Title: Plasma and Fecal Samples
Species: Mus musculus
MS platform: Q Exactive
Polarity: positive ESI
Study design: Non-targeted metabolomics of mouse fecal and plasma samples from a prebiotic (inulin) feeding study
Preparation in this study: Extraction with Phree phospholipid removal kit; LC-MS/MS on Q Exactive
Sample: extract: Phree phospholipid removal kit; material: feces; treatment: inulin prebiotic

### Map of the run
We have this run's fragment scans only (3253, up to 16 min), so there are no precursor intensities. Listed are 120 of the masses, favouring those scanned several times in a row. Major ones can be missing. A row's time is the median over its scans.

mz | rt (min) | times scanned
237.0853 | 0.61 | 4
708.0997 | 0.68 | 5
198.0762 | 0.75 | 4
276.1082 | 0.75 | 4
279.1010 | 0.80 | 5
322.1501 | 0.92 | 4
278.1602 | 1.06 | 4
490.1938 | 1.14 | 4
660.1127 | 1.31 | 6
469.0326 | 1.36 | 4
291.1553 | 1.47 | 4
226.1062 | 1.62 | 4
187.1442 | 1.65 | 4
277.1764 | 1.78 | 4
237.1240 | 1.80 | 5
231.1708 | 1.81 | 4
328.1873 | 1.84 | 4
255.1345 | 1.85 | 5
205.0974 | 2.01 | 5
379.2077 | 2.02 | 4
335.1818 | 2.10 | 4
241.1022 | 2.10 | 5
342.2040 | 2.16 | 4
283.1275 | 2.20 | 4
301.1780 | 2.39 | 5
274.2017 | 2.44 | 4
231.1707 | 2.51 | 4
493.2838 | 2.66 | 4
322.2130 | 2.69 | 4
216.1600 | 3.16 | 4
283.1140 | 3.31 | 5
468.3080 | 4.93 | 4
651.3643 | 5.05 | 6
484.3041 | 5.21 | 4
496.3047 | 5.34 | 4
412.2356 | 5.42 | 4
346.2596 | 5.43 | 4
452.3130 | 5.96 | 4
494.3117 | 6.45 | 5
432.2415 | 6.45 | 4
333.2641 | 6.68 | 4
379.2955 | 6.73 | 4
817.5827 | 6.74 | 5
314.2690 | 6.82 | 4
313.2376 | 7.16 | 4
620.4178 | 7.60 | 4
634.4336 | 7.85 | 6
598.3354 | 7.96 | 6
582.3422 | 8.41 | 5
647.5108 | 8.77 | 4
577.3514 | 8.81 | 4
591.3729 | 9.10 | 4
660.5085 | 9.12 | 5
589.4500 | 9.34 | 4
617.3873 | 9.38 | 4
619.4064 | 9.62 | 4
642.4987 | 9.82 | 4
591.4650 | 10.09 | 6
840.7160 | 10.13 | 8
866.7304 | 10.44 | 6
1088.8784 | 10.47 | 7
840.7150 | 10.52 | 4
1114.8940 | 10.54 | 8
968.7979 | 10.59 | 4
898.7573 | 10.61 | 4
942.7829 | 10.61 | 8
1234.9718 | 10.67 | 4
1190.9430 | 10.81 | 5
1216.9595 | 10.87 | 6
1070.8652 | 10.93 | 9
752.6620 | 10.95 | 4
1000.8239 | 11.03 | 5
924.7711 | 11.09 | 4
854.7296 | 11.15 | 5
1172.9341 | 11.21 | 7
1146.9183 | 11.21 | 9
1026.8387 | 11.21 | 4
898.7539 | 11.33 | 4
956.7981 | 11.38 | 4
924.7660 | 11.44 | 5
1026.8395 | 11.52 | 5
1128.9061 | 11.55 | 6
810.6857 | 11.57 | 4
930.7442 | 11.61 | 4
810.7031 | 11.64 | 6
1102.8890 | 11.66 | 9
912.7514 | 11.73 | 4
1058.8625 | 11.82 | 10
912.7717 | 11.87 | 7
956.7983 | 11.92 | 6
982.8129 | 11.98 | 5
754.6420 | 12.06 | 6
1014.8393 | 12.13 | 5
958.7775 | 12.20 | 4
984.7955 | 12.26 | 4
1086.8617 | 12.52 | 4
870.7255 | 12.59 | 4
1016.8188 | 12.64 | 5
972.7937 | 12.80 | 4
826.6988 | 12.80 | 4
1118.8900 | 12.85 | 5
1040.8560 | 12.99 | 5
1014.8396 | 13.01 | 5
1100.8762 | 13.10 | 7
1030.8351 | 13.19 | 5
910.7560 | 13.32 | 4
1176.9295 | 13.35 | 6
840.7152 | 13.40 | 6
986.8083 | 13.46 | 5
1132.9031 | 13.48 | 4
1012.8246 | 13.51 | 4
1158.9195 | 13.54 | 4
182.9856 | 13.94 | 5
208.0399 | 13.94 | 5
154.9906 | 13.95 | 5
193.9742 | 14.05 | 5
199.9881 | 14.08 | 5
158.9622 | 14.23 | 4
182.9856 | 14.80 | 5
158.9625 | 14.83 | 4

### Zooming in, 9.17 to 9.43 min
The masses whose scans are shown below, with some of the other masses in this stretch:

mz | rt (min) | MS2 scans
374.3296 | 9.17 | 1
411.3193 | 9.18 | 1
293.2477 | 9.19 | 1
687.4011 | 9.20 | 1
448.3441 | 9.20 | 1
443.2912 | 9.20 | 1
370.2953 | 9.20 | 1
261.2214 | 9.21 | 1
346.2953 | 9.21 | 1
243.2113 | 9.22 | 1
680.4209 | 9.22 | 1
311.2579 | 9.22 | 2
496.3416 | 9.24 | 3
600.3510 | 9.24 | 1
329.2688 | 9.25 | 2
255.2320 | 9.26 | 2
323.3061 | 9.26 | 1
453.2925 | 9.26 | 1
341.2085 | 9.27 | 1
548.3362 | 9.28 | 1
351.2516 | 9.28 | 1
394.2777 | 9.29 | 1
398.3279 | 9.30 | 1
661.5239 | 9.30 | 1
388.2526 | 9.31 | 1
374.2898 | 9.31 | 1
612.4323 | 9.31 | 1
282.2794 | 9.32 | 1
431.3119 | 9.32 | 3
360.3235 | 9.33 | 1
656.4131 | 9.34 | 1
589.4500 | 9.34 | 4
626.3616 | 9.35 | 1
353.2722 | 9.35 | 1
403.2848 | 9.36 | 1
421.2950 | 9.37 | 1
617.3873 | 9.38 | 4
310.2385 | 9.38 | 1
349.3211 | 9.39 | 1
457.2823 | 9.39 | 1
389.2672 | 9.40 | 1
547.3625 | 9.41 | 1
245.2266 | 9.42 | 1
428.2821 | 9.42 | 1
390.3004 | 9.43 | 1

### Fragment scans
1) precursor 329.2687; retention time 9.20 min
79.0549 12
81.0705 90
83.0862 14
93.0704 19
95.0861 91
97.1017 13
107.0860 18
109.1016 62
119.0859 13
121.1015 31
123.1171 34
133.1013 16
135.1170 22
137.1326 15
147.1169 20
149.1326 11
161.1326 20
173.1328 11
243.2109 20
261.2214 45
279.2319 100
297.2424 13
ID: Likely formula C19H36O4 ([M+H]+, ion C19H37O4+).

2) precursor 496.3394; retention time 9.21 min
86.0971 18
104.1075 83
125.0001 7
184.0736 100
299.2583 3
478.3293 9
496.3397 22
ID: LPC 16:0, C24H50NO7P, [M+H]+; lysophosphatidylcholine by its class-specific fragments.

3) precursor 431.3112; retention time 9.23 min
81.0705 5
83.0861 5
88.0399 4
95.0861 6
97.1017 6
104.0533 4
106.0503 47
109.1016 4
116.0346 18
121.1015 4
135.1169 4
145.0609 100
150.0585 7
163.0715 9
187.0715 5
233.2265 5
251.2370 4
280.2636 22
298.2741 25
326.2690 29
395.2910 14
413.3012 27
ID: Assigned ions: 413.3012 C22H41N2O5+, 326.2690 C19H36NO3+, 145.0609 C5H9N2O3+, 106.0503 C3H8NO3+. Likely formula C22H42N2O6 ([M+H]+, ion C22H43N2O6+).

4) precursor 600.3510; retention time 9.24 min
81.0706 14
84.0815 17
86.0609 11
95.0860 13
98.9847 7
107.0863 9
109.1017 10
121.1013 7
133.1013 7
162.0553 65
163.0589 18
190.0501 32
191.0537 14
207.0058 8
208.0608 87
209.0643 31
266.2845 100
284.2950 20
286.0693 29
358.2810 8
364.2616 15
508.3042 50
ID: Fragments with one fitting formula: 109.1017 C8H13+, 95.0860 C7H11+, 86.0609 C4H8NO+, 84.0815 C5H10N+, 81.0706 C6H9+. Often a marker: 84.0815 (lysine or pipecolate immonium); isomers are possible.

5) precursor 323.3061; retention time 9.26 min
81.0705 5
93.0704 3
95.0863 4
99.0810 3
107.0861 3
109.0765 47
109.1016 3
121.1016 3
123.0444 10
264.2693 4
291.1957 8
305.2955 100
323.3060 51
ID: Fragment formulas: 305.2955 C20H37N2+, 109.0765 C6H9N2+, 81.0705 C6H9+. Composition C20H39N2O+; not identified further.

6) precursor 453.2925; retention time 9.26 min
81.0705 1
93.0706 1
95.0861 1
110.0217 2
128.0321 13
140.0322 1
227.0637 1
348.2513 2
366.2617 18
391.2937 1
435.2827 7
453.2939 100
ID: Comes out with scan 3, and the two masses fit one molecule, C22H42N2O6, as [M+H]+ there and [M+Na]+ here. That would make the ion C22H42N2NaO6+.
Ranked candidates for C22H42N2O6 [M+Na]+: 0.44 N-3-hydroxy-13-methyl-hexadecanoyl glycyl-serine, CC(C)CCCCCCCCCCCC(O)CC(=O)NCC(=O)NC(CO)C(=O)O; 0.05 CCCCCCCCCCCCCCC(O)CC(=O)NCC(=O)NC(CO)C(=O)O (in silico); 0.51 not listed

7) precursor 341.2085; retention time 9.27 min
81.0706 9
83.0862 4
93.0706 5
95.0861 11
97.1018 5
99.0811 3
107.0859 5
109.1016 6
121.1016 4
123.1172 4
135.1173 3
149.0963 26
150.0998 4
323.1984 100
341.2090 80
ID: Mass differences fit H2O to 323.1984. Ranked ion formulas (unconfirmed): C17H29N2O5+ 0.62; C20H30NaO3+ 0.12. Top candidate: [M+H]+ of C17H28N2O5. Under C17H29N2O5+: assigned product ions: 323.1984 C17H27N2O4+, 149.0963 C10H13O+, 95.0861 C7H11+. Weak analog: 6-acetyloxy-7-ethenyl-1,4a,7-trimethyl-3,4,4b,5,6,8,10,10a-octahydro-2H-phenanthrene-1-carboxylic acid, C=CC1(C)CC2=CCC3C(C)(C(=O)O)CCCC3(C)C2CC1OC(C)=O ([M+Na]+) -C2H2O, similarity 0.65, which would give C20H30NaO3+.

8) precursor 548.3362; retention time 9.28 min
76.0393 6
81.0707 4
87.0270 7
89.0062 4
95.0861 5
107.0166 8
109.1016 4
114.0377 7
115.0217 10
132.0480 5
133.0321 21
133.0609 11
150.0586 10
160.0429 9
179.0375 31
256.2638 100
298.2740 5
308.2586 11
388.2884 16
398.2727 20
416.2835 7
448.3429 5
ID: Ion formula probably C26H50N3O7S+.

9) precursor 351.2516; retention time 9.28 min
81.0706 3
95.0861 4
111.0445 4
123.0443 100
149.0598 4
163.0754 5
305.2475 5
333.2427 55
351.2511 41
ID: Appears at about the same time as scan 1, and together they fit one molecule, C19H36O4, as [M+H]+ there and [M+Na]+ here. That would make the ion C19H36NaO4+.

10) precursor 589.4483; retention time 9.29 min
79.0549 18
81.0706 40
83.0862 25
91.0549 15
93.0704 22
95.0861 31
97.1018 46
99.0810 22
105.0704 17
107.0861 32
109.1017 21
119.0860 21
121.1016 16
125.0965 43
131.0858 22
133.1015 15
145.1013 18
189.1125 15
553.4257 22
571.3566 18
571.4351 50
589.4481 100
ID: Fragment formulas: 571.4351 C36H59O5+, 97.1018 C7H13+. Formula only (level 4): ion C36H61O6+; adduct uncertain.

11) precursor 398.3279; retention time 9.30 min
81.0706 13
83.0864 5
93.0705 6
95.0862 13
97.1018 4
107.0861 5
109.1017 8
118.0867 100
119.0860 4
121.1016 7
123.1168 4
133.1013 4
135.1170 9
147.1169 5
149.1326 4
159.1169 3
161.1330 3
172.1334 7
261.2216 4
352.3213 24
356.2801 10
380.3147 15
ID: Composition C23H44NO4+; not identified further.

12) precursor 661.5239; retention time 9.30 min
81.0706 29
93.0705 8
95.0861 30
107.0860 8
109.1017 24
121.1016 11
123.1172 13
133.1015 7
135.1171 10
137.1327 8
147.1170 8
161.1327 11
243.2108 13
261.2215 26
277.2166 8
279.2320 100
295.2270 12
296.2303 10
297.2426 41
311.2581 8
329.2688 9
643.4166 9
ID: Fragments with one fitting formula: 161.1327 C12H17+, 123.1172 C9H15+, 109.1017 C8H13+, 95.0861 C7H11+, 81.0706 C6H9+. Ranked ion formulas (unconfirmed): C37H73O9+ 0.79. Top candidate: [M+H]+ of C37H72O9.

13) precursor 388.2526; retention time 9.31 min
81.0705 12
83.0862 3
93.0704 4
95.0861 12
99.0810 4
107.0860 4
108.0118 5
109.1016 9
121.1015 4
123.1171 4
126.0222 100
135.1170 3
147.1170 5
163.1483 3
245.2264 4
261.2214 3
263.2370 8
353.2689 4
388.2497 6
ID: Assigned ions: 263.2370 C18H31O+, 147.1170 C11H15+, 126.0222 C2H8NO3S+, 109.1016 C8H13+, 95.0861 C7H11+, 81.0705 C6H9+. FA 18:2 amide of taurine, C20H37NO4S, [M+H]+ (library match).

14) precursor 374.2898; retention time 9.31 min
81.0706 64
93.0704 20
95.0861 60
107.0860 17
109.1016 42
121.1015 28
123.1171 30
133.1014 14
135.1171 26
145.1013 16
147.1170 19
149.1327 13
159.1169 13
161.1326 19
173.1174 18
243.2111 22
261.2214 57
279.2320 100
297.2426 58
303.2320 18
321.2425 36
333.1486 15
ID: Likely formula C20H36O5 ([M+NH4]+, ion C20H40NO5+).

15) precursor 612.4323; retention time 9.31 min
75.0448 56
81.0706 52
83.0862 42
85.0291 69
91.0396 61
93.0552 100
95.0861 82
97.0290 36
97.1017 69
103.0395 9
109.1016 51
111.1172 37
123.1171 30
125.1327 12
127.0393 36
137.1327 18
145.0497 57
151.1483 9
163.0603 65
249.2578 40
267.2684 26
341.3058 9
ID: Assigned ions: 97.1017 C7H13+, 95.0861 C7H11+, 93.0552 C3H9O3+. Likely formula C30H58O11 ([M+NH4]+, ion C30H62NO11+).

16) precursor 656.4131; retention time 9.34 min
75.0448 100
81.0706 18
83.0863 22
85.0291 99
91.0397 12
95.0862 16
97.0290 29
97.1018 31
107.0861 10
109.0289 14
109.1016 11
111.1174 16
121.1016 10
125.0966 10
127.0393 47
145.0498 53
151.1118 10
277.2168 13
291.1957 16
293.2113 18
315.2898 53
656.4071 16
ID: Fragments with one fitting formula: 127.0393 C6H7O3+, 97.1018 C7H13+, 97.0290 C5H5O2+, 85.0291 C4H5O2+, 75.0448 C3H7O2+. Ranked ion formulas (unconfirmed): C31H63NO11P+ 0.28.

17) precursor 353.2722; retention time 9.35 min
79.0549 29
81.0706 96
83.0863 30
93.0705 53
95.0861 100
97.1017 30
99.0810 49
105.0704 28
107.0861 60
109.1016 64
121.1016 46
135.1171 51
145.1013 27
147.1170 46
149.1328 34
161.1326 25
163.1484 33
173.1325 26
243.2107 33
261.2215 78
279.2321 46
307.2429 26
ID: Fragments with one fitting formula: 109.1016 C8H13+, 107.0861 C8H11+, 95.0861 C7H11+, 93.0705 C7H9+, 81.0706 C6H9+.

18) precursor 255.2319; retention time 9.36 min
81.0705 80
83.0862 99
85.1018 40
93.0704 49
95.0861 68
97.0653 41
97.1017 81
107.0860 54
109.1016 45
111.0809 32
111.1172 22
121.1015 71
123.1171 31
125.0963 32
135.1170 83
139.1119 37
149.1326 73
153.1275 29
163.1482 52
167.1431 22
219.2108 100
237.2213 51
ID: Composition C16H31O2+; not identified further.

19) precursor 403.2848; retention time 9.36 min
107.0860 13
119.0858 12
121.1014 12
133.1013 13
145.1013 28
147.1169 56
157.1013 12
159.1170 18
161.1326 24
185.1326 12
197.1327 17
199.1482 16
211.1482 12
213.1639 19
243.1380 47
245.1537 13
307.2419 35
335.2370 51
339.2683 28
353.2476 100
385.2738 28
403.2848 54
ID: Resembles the [M+H-H2O]+ spectrum of 3-alpha-7-beta-12-keto (CC(CCC(=O)O)C1CCC2C3C(O)CC4CC(O)CCC4(C)C3CC(=O)C12C, m/z 389.2686); the precursor differs by +CH2. 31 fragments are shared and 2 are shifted. That gives C25H39O4+. Suggests one more CH2 (methylated form or homolog). Treat the relationship as a lead only.

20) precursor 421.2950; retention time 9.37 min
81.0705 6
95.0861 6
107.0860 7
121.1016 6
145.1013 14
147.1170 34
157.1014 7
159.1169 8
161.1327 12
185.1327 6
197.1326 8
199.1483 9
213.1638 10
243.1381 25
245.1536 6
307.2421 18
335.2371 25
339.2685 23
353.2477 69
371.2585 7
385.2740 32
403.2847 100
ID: Likely formula C25H40O5 ([M+H]+, ion C25H41O5+).
Ranked candidates for C25H40O5 [M+H]+: 0.09 COC(=O)CCC(C)C1CCC2C3C(O)CC4CC(O)CCC4(C)C3CC(=O)C12C; 0.09 COC(=O)CCC(C)C1CCC2C3CCC4CC(O)CCC4(C)C3C(O)C(=O)C12C; 0.82 not listed

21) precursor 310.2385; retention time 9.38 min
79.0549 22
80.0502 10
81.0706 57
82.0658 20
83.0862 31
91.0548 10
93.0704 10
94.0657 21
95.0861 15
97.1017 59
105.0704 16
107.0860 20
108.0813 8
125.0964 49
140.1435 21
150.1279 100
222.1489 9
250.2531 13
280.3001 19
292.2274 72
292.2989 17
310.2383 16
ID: Assigned ions: 292.2274 C18H30NO2+, 150.1279 C10H16N+, 97.1017 C7H13+. Composition C18H32NO3+; not identified further.

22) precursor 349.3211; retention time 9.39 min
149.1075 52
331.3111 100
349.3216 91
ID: Mass differences fit H2O to 331.3111. Likely formula C22H40N2O ([M+H]+, ion C22H41N2O+).

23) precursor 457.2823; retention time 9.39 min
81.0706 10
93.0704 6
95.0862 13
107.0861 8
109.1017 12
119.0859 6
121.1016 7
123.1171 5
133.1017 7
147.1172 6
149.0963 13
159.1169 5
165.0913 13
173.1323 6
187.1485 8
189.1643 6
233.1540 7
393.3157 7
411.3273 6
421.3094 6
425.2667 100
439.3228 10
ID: Fragments with one fitting formula: 149.0963 C10H13O+, 109.1017 C8H13+, 107.0861 C8H11+, 95.0862 C7H11+, 81.0706 C6H9+.

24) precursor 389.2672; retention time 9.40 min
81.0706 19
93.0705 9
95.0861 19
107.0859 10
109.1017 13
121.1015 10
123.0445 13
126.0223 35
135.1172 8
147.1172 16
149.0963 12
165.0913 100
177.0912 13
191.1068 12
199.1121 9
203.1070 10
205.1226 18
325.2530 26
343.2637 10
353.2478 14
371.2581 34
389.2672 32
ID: Mass differences fit H2O to 371.2581, 2 H2O to 353.2478, CH2O2 + H2O to 325.2530. Assigned ions: 371.2581 C24H35O3+, 325.2530 C23H33O+, 205.1226 C13H17O2+, 165.0913 C10H13O2+, 95.0861 C7H11+, 81.0706 C6H9+. Likely formula C24H36O4 ([M+H]+, ion C24H37O4+). Class: Prenol lipids.
Ranked candidates for C24H36O4 [M+H]+: 0.15 CC(=CCCC(C)CCCC1(C)CCc2c(C)c(O)c(C)c(C)c2O1)C(=O)O (in silico); 0.85 not listed

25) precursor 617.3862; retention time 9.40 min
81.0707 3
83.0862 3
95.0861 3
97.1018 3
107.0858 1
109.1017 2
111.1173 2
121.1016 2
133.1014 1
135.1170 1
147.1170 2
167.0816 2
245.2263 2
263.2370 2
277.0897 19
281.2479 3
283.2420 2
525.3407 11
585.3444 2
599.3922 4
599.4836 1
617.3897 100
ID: Comes out with scan 15, and the two masses fit one molecule, C30H58O11, as [M+NH4]+ there and [M+Na]+ here. That would make the ion C30H58NaO11+.

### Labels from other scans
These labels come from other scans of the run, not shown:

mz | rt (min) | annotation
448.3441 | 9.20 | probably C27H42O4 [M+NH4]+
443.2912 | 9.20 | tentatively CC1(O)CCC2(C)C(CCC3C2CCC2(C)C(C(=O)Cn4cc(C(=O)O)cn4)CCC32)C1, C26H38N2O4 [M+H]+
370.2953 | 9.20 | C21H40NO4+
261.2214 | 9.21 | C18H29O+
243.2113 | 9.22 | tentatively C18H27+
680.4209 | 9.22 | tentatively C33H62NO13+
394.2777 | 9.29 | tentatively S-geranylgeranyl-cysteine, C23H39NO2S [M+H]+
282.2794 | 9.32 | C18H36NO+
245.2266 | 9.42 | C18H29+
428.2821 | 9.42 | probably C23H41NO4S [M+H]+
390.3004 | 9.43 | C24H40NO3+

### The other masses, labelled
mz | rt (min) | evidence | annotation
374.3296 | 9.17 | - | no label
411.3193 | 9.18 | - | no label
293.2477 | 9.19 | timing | probably [M+H-2H2O]+ of the molecule that gives 329.2688 (C19H36O4)
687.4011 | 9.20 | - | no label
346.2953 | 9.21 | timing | probably [M+NH4]+ of the molecule that gives 329.2688 (C19H36O4)
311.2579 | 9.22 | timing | probably [M+H-H2O]+ of the molecule that gives 329.2688 (C19H36O4)
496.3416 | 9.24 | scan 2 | LPC 16:0, C24H50NO7P [M+H]+
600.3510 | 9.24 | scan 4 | no label
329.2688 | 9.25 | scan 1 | probably C19H36O4 [M+H]+
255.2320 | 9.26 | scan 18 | C16H31O2+
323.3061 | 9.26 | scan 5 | C20H39N2O+
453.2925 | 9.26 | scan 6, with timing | probably [M+Na]+ of the molecule that gives 431.3119 (C22H42N2O6)
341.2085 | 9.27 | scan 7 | no label
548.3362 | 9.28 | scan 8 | tentatively C26H50N3O7S+
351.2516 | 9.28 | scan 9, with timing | probably [M+Na]+ of the molecule that gives 329.2688 (C19H36O4)
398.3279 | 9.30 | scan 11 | C23H44NO4+
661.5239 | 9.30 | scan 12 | no label
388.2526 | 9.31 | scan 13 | putatively FA 18:2 amide of taurine, C20H37NO4S [M+H]+
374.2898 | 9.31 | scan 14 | probably C20H36O5 [M+NH4]+
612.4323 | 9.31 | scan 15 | probably C30H58O11 [M+NH4]+
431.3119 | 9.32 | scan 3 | probably C22H42N2O6 [M+H]+
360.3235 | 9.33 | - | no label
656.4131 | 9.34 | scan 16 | no label
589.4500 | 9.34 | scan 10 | C36H61O6+
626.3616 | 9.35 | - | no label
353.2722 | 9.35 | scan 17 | no label
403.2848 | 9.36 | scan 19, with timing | probably [M+H-H2O]+ of the molecule that gives 421.2950 (C25H40O5)
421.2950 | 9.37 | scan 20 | probably C25H40O5 [M+H]+
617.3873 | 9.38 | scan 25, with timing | probably [M+Na]+ of the molecule that gives 612.4323 (C30H58O11)
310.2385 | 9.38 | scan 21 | C18H32NO3+
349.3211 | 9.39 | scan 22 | probably C22H40N2O [M+H]+
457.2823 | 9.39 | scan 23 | no label
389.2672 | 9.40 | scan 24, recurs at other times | probably C24H36O4 [M+H]+ (perhaps background, or a peak's tail)
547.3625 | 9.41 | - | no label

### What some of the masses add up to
- At 9.25 min, 5 masses probably come from one molecule, C19H36O4: 329.2688 [M+H]+, 351.2516 [M+Na]+, 346.2953 [M+NH4]+, 311.2579 [M+H-H2O]+ and 293.2477 [M+H-2H2O]+.
- At 9.31 min, 2 masses probably come from one molecule, C30H58O11: 612.4323 [M+NH4]+ and 617.3873 [M+Na]+.
- At 9.32 min, 2 masses probably come from one molecule, C22H42N2O6: 431.3119 [M+H]+ and 453.2925 [M+Na]+.
- At 9.37 min, 2 masses probably come from one molecule, C25H40O5: 421.2950 [M+H]+ and 403.2848 [M+H-H2O]+.